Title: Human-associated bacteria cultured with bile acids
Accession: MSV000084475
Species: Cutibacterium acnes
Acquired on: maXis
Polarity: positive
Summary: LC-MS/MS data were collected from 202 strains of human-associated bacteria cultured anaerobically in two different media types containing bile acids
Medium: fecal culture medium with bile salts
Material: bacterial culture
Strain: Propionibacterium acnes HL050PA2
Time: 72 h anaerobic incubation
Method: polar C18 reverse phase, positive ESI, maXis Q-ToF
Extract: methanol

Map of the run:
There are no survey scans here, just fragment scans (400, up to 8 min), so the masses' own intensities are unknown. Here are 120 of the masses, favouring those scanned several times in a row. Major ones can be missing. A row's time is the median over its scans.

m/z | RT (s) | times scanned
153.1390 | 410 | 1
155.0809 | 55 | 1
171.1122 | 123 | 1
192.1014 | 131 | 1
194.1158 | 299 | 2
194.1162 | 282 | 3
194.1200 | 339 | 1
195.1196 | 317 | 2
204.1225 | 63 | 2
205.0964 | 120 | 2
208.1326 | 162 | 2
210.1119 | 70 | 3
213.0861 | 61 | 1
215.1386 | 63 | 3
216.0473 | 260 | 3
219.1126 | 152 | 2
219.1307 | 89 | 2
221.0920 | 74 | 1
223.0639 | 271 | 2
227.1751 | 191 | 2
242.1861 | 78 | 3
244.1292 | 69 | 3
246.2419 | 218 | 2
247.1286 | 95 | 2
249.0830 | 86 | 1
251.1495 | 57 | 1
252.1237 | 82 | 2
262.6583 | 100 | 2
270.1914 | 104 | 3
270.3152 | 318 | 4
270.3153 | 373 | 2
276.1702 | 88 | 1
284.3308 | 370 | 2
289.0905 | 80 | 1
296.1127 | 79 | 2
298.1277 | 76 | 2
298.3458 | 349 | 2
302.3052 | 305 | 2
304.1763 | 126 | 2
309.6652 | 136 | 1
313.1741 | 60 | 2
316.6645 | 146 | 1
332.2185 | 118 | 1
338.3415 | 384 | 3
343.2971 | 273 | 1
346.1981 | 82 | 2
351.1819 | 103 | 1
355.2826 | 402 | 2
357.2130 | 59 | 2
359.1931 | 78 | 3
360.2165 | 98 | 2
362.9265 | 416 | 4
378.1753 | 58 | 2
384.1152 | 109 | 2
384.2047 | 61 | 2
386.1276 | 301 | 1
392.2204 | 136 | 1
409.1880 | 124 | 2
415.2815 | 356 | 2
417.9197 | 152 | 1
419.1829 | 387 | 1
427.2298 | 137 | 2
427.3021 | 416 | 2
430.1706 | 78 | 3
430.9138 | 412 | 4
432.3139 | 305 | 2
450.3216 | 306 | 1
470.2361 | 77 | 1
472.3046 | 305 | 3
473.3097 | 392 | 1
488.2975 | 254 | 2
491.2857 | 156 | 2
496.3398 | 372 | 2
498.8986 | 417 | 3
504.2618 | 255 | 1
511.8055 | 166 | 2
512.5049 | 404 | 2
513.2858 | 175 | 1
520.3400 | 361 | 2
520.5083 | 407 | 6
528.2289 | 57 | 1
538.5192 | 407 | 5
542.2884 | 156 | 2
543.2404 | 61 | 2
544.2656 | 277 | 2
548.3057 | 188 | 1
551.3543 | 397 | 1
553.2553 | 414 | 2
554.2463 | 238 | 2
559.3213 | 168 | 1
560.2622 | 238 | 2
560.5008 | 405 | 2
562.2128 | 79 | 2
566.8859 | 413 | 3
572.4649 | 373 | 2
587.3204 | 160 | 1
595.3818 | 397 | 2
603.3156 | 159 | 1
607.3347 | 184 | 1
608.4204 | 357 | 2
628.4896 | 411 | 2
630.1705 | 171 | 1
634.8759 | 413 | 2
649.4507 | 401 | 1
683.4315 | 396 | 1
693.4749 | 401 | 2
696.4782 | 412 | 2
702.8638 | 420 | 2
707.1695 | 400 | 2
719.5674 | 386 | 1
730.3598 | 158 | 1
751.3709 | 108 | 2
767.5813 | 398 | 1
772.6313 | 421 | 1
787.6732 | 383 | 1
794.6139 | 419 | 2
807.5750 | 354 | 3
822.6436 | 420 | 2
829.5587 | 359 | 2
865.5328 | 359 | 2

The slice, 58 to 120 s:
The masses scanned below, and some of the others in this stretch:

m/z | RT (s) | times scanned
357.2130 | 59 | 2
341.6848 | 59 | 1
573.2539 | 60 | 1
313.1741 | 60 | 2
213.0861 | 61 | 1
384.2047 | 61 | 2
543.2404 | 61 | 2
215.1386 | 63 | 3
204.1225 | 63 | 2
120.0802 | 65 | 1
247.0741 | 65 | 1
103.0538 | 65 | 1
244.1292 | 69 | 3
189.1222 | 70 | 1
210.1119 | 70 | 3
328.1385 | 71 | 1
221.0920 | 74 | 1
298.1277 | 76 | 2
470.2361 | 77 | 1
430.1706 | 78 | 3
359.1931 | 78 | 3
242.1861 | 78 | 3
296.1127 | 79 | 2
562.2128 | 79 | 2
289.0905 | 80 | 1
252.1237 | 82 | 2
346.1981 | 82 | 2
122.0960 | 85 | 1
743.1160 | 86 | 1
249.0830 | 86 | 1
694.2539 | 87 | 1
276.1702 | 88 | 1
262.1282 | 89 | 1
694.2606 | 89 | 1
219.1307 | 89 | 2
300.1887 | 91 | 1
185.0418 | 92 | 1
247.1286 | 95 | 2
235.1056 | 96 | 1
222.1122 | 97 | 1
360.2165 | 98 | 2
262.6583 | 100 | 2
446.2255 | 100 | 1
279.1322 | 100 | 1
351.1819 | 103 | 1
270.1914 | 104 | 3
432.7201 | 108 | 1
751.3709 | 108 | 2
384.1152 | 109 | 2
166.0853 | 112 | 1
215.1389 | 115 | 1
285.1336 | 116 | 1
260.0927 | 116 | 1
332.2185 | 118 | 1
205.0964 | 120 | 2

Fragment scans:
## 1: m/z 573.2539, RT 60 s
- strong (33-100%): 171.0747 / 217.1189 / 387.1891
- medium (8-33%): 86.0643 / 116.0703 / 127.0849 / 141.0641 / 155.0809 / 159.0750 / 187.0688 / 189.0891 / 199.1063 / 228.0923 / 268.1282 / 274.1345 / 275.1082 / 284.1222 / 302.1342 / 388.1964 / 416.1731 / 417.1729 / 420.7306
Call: Ion C23H37N6O11+, likely [M+H]+ of C23H36N6O11; structure open. This scan alone may not settle the call.
Fragment ions: 417.1729 C19H29O10+ | 387.1891 C21H27N2O5+ | 302.1342 C12H20N3O6+ | 284.1222 C12H18N3O5+ | 274.1345 C6H20N5O7+ | 268.1282 C12H18N3O4+ | 217.1189 C10H13N6+ | 199.1063 C9H15N2O3+ | 189.0891 C10H11N3O+• | 187.0688 C5H9N5O3+• | 171.0747 C7H11N2O3+ | 159.0750 C6H11N2O3+ | 155.0809 C7H11N2O2+ | 116.0703 C5H10NO2+
Chance of each structure for C23H36N6O11 [M+H]+: CC(O)C(NC(=O)C1CCCN1C(=O)CNC(=O)C1CC(O)CN1C(=O)C(CCC(=O)O)NC(=O)CN)C(=O)O (in silico) (0.13) | something else (0.87)

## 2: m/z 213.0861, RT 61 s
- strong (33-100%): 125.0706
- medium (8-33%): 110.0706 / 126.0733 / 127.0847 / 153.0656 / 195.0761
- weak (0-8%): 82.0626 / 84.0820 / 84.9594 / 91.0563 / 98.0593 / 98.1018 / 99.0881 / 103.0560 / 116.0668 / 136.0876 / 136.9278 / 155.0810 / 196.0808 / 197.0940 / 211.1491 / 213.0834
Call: Ion C9H13N2O4+, likely [M+H]+ of C9H12N2O4; structure open. Class: Carboxylic acids and derivatives. This scan alone may not settle the call.
Fragment ions: 213.0834 C9H13N2O4+ (precursor) | 195.0761 C9H11N2O3+ | 155.0810 C7H11N2O2+ | 153.0656 C7H9N2O2+ | 125.0706 C6H9N2O+
Chance of each structure for C9H12N2O4 [M+H]+: O=C(O)CC1NC(=O)C2CCCN2C1=O (0.47) | something else (0.53)

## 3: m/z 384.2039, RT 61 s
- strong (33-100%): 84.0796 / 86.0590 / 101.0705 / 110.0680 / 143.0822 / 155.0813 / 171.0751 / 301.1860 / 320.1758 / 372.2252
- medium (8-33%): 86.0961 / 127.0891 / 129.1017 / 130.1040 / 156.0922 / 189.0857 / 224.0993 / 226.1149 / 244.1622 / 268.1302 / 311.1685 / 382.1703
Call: By mass alone: 171.0751 C7H11N2O3+, 155.0813 C7H11N2O2+, 129.1017 C6H13N2O+, 101.0705 C4H9N2O+, 86.0961 C5H12N+, 86.0590 C4H8NO+. No confident formula. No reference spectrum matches.

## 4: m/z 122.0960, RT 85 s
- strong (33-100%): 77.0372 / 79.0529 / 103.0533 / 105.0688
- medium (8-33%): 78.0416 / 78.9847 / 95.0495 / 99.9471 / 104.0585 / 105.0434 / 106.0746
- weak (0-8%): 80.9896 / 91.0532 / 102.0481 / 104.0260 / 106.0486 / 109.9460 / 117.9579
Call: Ion formula probably C8H12N+. This scan alone may not settle the call.

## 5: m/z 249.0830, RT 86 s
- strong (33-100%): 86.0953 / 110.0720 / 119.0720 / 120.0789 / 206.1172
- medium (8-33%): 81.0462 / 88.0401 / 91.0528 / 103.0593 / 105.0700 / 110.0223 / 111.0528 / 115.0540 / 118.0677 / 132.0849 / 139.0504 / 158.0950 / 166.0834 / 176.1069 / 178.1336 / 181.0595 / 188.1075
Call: Ion formula probably C10H14N2NaO4+. This scan alone may not settle the call.

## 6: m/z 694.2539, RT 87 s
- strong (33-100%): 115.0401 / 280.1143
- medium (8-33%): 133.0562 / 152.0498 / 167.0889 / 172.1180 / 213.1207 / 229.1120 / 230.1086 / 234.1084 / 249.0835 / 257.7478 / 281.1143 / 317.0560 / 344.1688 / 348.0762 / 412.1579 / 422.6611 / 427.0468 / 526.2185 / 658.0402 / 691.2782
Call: Ion formula probably C29H44NO18+. This scan alone may not settle the call.

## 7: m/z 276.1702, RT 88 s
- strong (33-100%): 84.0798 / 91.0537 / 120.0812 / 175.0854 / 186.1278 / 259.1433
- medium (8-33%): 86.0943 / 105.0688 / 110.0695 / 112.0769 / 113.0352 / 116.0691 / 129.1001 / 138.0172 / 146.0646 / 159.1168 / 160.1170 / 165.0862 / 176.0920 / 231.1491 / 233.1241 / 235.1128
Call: Ion formula probably C15H22N3O2+. This scan alone may not settle the call.
Fragment ions: 259.1433 C15H19N2O2+ | 231.1491 C14H19N2O+ | 186.1278 C13H16N+ | 175.0854 C10H11N2O+ | 159.1168 C12H15+ | 116.0691 C5H10NO2+ | 105.0688 C8H9+ | 91.0537 C7H7+ | 84.0798 C5H10N+

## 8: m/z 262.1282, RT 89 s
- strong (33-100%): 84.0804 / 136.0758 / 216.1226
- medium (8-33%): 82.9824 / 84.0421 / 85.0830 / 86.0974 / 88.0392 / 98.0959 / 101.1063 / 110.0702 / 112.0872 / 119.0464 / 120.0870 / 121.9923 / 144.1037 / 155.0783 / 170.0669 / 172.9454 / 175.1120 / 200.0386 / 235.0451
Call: Ion C11H20NO6+, likely [M+H]+ of C11H19NO6; structure open.

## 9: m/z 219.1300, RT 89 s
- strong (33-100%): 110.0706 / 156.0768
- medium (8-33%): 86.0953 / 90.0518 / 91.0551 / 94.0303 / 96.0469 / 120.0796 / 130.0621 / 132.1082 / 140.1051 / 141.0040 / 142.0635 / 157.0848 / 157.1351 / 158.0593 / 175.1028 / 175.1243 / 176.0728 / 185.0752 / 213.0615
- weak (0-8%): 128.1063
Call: The ion at 110.0706 would be the monomer if this is a proton-bound dimer. No confident formula. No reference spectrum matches.

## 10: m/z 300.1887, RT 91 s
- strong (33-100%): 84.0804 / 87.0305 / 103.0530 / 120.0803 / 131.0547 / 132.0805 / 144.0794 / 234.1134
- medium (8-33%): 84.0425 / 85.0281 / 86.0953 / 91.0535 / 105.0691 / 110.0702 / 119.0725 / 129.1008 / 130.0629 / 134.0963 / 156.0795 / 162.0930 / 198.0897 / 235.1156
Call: By mass alone: 91.0535 C7H7+, 85.0281 C4H5O2+, 84.0804 C5H10N+. No confident formula. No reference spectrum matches.

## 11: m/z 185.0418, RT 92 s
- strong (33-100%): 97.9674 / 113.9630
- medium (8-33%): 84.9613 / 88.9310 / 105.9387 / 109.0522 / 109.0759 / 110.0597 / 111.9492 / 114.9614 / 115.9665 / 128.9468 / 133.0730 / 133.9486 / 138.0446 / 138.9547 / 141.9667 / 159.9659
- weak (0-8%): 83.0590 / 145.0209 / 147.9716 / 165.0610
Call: Ion formula probably C12H9S+. Some main peaks are unassigned, so the spectrum may be mixed.

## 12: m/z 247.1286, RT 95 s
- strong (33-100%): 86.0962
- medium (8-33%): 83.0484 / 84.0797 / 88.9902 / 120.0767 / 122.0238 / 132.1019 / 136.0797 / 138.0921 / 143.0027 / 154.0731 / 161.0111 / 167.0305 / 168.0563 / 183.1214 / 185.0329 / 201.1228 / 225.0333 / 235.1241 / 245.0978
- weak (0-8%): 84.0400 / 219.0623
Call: Ion formula probably C10H19N2O5+.
Fragment ions: 201.1228 C9H17N2O3+ | 154.0731 C7H10N2O2+• | 132.1019 C6H14NO2+ | 122.0238 C6H4NO2+ | 86.0962 C5H12N+ | 84.0797 C5H10N+ | 83.0484 C5H7O+
Chance of each structure for C10H18N2O5 [M+H]+: Ile-Asp, CCC(C)C(N)C(=O)NC(CC(=O)O)C(=O)O (0.15) | Leu-Asp, CC(C)CC(N)C(=O)NC(CC(=O)O)C(=O)O (0.04) | aspartylleucine, CC(C)CC(NC(=O)C(N)CC(=O)O)C(=O)O (0.04) | Asp-Ile, CCC(C)C(NC(=O)C(N)CC(=O)O)C(=O)O (0.03) | something else (0.74)

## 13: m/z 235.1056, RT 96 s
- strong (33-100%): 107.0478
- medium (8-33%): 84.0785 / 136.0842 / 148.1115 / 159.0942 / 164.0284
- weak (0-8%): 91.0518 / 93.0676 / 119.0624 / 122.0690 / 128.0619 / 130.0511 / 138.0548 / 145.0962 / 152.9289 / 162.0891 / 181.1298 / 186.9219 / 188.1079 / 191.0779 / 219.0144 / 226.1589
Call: By mass alone: 148.1115 C10H14N+, 145.0962 C6H13N2O2+, 138.0548 C7H8NO2+. No confident formula. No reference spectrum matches.

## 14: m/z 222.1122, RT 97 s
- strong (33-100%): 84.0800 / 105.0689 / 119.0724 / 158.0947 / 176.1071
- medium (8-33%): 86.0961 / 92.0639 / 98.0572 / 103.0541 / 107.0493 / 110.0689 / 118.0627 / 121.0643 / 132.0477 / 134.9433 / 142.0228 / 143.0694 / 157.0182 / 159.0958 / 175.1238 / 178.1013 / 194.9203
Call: Ion C12H16NO3+, likely [M+H]+ of C12H15NO3; structure open.
Fragment ions: 176.1071 C11H14NO+ | 158.0947 C11H12N+ | 143.0694 C7H11O3+ | 121.0643 C8H9O+ | 119.0724 C8H9N+• | 107.0493 C7H7O+ | 105.0689 C8H9+ | 103.0541 C8H7+ | 86.0961 C5H12N+ | 84.0800 C5H10N+

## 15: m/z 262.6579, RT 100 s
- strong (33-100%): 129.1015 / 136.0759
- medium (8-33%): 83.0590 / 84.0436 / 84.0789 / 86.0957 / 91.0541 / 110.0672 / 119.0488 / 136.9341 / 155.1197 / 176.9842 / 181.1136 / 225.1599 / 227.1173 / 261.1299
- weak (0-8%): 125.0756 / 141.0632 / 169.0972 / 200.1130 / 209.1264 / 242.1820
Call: No confident formula. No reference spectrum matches.

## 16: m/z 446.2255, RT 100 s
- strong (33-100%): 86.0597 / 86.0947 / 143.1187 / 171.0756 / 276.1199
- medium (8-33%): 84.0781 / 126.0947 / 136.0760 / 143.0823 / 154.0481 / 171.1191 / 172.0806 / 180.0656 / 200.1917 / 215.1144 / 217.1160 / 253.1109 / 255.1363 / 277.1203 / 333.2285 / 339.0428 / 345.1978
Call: Ion C18H32N5O8+, likely [M+H]+ of C18H31N5O8; structure open. This scan alone may not settle the call.
Fragment ions: 180.0656 C9H10NO3+ | 171.0756 C7H11N2O3+ | 154.0481 C5H6N4O2+• | 136.0760 C8H10NO+ | 86.0597 C4H8NO+

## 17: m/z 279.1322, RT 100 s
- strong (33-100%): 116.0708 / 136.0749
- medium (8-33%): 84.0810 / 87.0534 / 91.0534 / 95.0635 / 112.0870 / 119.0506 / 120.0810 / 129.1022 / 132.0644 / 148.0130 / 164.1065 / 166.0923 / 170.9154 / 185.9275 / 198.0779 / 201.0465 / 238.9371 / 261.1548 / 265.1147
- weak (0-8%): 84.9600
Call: Ion C14H19N2O4+, likely [M+H]+ of C14H18N2O4; structure open. Class: Carboxylic acids and derivatives. This scan alone may not settle the call.
Fragment ions: 164.1065 C10H14NO+ | 136.0749 C8H10NO+ | 132.0644 C5H10NO3+ | 129.1022 C6H13N2O+ | 120.0810 C8H10N+ | 116.0708 C5H10NO2+ | 91.0534 C7H7+ | 84.0810 C5H10N+

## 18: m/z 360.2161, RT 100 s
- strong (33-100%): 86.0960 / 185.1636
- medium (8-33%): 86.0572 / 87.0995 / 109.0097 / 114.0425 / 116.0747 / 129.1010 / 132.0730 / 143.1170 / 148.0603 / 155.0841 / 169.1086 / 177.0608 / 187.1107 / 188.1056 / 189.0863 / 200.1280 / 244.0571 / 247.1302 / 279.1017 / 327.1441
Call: Ion formula probably C21H30NO4+.

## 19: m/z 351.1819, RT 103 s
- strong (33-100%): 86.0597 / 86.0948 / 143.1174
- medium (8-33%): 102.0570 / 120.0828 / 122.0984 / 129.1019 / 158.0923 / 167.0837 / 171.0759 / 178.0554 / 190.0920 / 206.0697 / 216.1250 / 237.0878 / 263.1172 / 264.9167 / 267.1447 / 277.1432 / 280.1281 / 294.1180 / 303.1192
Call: Ion formula probably C19H28ClN2O2+. This scan alone may not settle the call. Some main peaks are unassigned, so the spectrum may be mixed.

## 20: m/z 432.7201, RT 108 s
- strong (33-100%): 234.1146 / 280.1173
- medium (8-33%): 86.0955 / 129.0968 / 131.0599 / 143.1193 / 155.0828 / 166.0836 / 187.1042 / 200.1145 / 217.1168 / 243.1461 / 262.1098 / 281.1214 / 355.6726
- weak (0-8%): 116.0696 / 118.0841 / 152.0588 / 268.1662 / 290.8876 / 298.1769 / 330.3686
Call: By mass alone: 131.0599 C8H7N2+, 116.0696 C5H10NO2+, 86.0955 C5H12N+. No confident formula. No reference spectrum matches.

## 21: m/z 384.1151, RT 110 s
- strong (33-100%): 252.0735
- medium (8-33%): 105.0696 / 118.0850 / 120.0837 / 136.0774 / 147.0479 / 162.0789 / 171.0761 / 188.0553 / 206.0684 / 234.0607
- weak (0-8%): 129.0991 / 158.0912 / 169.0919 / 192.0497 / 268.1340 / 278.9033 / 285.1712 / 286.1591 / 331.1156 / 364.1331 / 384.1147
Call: Likely S-N6-succinyladenosine, O=C(O)CC(Nc1ncnc2c1ncn2C1OC(CO)C(O)C1O)C(=O)O or a close isomer (C14H17N5O8, [M+H]+). Class: Purine nucleosides.
Fragment ions: 384.1147 C14H18N5O8+ (precursor) | 252.0735 C11H12N2O5+• | 171.0761 C7H11N2O3+ | 162.0789 C9H10N2O+• | 158.0912 C6H12N3O2+ | 118.0850 C5H12NO2+ | 105.0696 C8H9+
Chance of each structure for C14H17N5O8 [M+H]+: S-N6-succinyladenosine, O=C(O)CC(Nc1ncnc2c1ncn2C1OC(CO)C(O)C1O)C(=O)O (0.47) | something else (0.53)

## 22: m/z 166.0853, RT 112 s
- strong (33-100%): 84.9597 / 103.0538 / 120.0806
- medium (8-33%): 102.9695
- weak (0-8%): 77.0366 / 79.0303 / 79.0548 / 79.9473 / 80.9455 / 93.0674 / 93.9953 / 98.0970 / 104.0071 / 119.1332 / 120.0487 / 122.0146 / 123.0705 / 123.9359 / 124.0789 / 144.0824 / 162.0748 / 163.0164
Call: Ion formula probably C9H12NO2+. This scan alone may not settle the call.
Fragment ions: 120.0806 C8H10N+ | 103.0538 C8H7+ | 79.0548 C6H7+

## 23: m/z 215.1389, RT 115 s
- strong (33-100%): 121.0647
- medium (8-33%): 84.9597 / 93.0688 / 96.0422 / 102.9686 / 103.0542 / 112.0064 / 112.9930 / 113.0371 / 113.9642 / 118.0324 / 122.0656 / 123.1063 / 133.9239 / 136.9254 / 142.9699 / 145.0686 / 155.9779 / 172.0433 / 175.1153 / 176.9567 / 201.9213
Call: Ion formula probably C10H19N2O3+.

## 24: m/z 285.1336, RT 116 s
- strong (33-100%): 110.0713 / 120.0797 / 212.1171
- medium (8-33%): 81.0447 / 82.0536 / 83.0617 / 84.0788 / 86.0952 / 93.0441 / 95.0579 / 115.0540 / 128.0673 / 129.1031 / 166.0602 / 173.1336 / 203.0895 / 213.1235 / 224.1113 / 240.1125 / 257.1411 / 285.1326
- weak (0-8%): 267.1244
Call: Ion formula probably C15H17N4O2+. Class: Carboxylic acids and derivatives.
Fragment ions: 285.1326 C15H17N4O2+ (precursor) | 240.1125 C14H14N3O+ | 212.1171 C13H14N3+ | 166.0602 C7H8N3O2+ | 120.0797 C8H10N+ | 115.0540 C9H7+ | 110.0713 C5H8N3+ | 93.0441 C5H5N2+ | 86.0952 C5H12N+ | 81.0447 C4H5N2+
Chance of each structure for C15H16N4O2 [M+H]+: CYCLO(-HIS-PHE), O=C1NC(Cc2cnc[nH]2)C(=O)NC1Cc1ccccc1 (0.40) | something else (0.60)

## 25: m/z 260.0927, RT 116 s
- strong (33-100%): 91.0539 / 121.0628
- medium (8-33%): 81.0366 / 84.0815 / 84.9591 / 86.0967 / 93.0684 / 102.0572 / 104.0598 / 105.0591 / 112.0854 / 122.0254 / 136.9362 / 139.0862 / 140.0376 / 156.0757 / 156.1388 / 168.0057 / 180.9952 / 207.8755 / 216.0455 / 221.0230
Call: Ion formula probably C14H14NO4+. This scan alone may not settle the call. Some main peaks are unassigned, so the spectrum may be mixed.

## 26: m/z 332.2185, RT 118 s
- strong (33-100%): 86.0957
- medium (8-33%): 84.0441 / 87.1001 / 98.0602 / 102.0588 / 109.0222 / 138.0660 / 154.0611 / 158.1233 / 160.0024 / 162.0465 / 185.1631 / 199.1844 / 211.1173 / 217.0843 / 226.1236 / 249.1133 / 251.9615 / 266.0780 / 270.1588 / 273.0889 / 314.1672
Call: Ion formula probably C15H30N3O5+. This scan alone may not settle the call. Some main peaks are unassigned, so the spectrum may be mixed.

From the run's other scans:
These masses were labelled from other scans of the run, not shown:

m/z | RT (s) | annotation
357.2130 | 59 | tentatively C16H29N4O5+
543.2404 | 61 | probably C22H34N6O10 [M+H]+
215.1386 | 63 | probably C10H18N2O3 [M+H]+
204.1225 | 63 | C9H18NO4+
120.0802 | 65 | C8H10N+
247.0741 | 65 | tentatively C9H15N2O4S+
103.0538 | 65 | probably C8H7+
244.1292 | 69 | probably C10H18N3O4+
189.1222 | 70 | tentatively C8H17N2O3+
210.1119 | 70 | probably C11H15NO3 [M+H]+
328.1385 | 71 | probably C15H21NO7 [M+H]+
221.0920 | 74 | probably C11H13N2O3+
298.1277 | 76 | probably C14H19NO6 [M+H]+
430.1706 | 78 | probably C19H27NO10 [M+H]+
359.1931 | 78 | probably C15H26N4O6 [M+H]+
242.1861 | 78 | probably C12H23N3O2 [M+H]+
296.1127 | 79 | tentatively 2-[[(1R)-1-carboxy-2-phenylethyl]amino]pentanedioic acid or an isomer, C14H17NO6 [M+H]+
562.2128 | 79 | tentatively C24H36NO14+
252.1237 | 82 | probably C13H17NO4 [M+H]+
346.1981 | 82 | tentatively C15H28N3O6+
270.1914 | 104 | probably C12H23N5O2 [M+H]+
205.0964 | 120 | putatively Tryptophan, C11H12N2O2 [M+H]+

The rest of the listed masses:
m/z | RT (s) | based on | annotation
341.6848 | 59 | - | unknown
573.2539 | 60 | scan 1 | probably C23H36N6O11 [M+H]+
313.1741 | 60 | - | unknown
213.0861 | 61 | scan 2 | probably C9H12N2O4 [M+H]+
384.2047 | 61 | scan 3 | unknown
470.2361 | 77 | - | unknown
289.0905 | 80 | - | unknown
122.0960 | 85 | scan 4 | tentatively C8H12N+
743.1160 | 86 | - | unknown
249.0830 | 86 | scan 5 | tentatively C10H14N2NaO4+
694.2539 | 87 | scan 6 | tentatively C29H44NO18+
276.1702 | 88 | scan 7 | tentatively C15H22N3O2+
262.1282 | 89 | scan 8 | probably C11H19NO6 [M+H]+
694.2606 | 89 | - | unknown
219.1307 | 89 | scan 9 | unknown
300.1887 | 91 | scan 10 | unknown
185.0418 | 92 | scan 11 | tentatively C12H9S+ (the spectrum may be mixed)
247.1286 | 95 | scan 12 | tentatively C10H19N2O5+
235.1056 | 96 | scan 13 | unknown
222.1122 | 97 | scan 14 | probably C12H15NO3 [M+H]+
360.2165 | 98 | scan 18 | tentatively C21H30NO4+
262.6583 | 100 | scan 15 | unknown
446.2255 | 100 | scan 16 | probably C18H31N5O8 [M+H]+
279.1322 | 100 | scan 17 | probably C14H18N2O4 [M+H]+
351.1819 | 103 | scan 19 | tentatively C19H28ClN2O2+ (the spectrum may be mixed)
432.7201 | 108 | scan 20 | unknown
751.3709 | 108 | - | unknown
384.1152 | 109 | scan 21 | likely S-N6-succinyladenosine or an isomer, C14H17N5O8 [M+H]+
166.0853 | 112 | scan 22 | tentatively C9H12NO2+
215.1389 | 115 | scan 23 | tentatively C10H19N2O3+
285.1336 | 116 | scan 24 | tentatively C15H17N4O2+
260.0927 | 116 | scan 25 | tentatively C14H14NO4+ (the spectrum may be mixed)
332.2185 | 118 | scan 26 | tentatively C15H30N3O5+ (the spectrum may be mixed)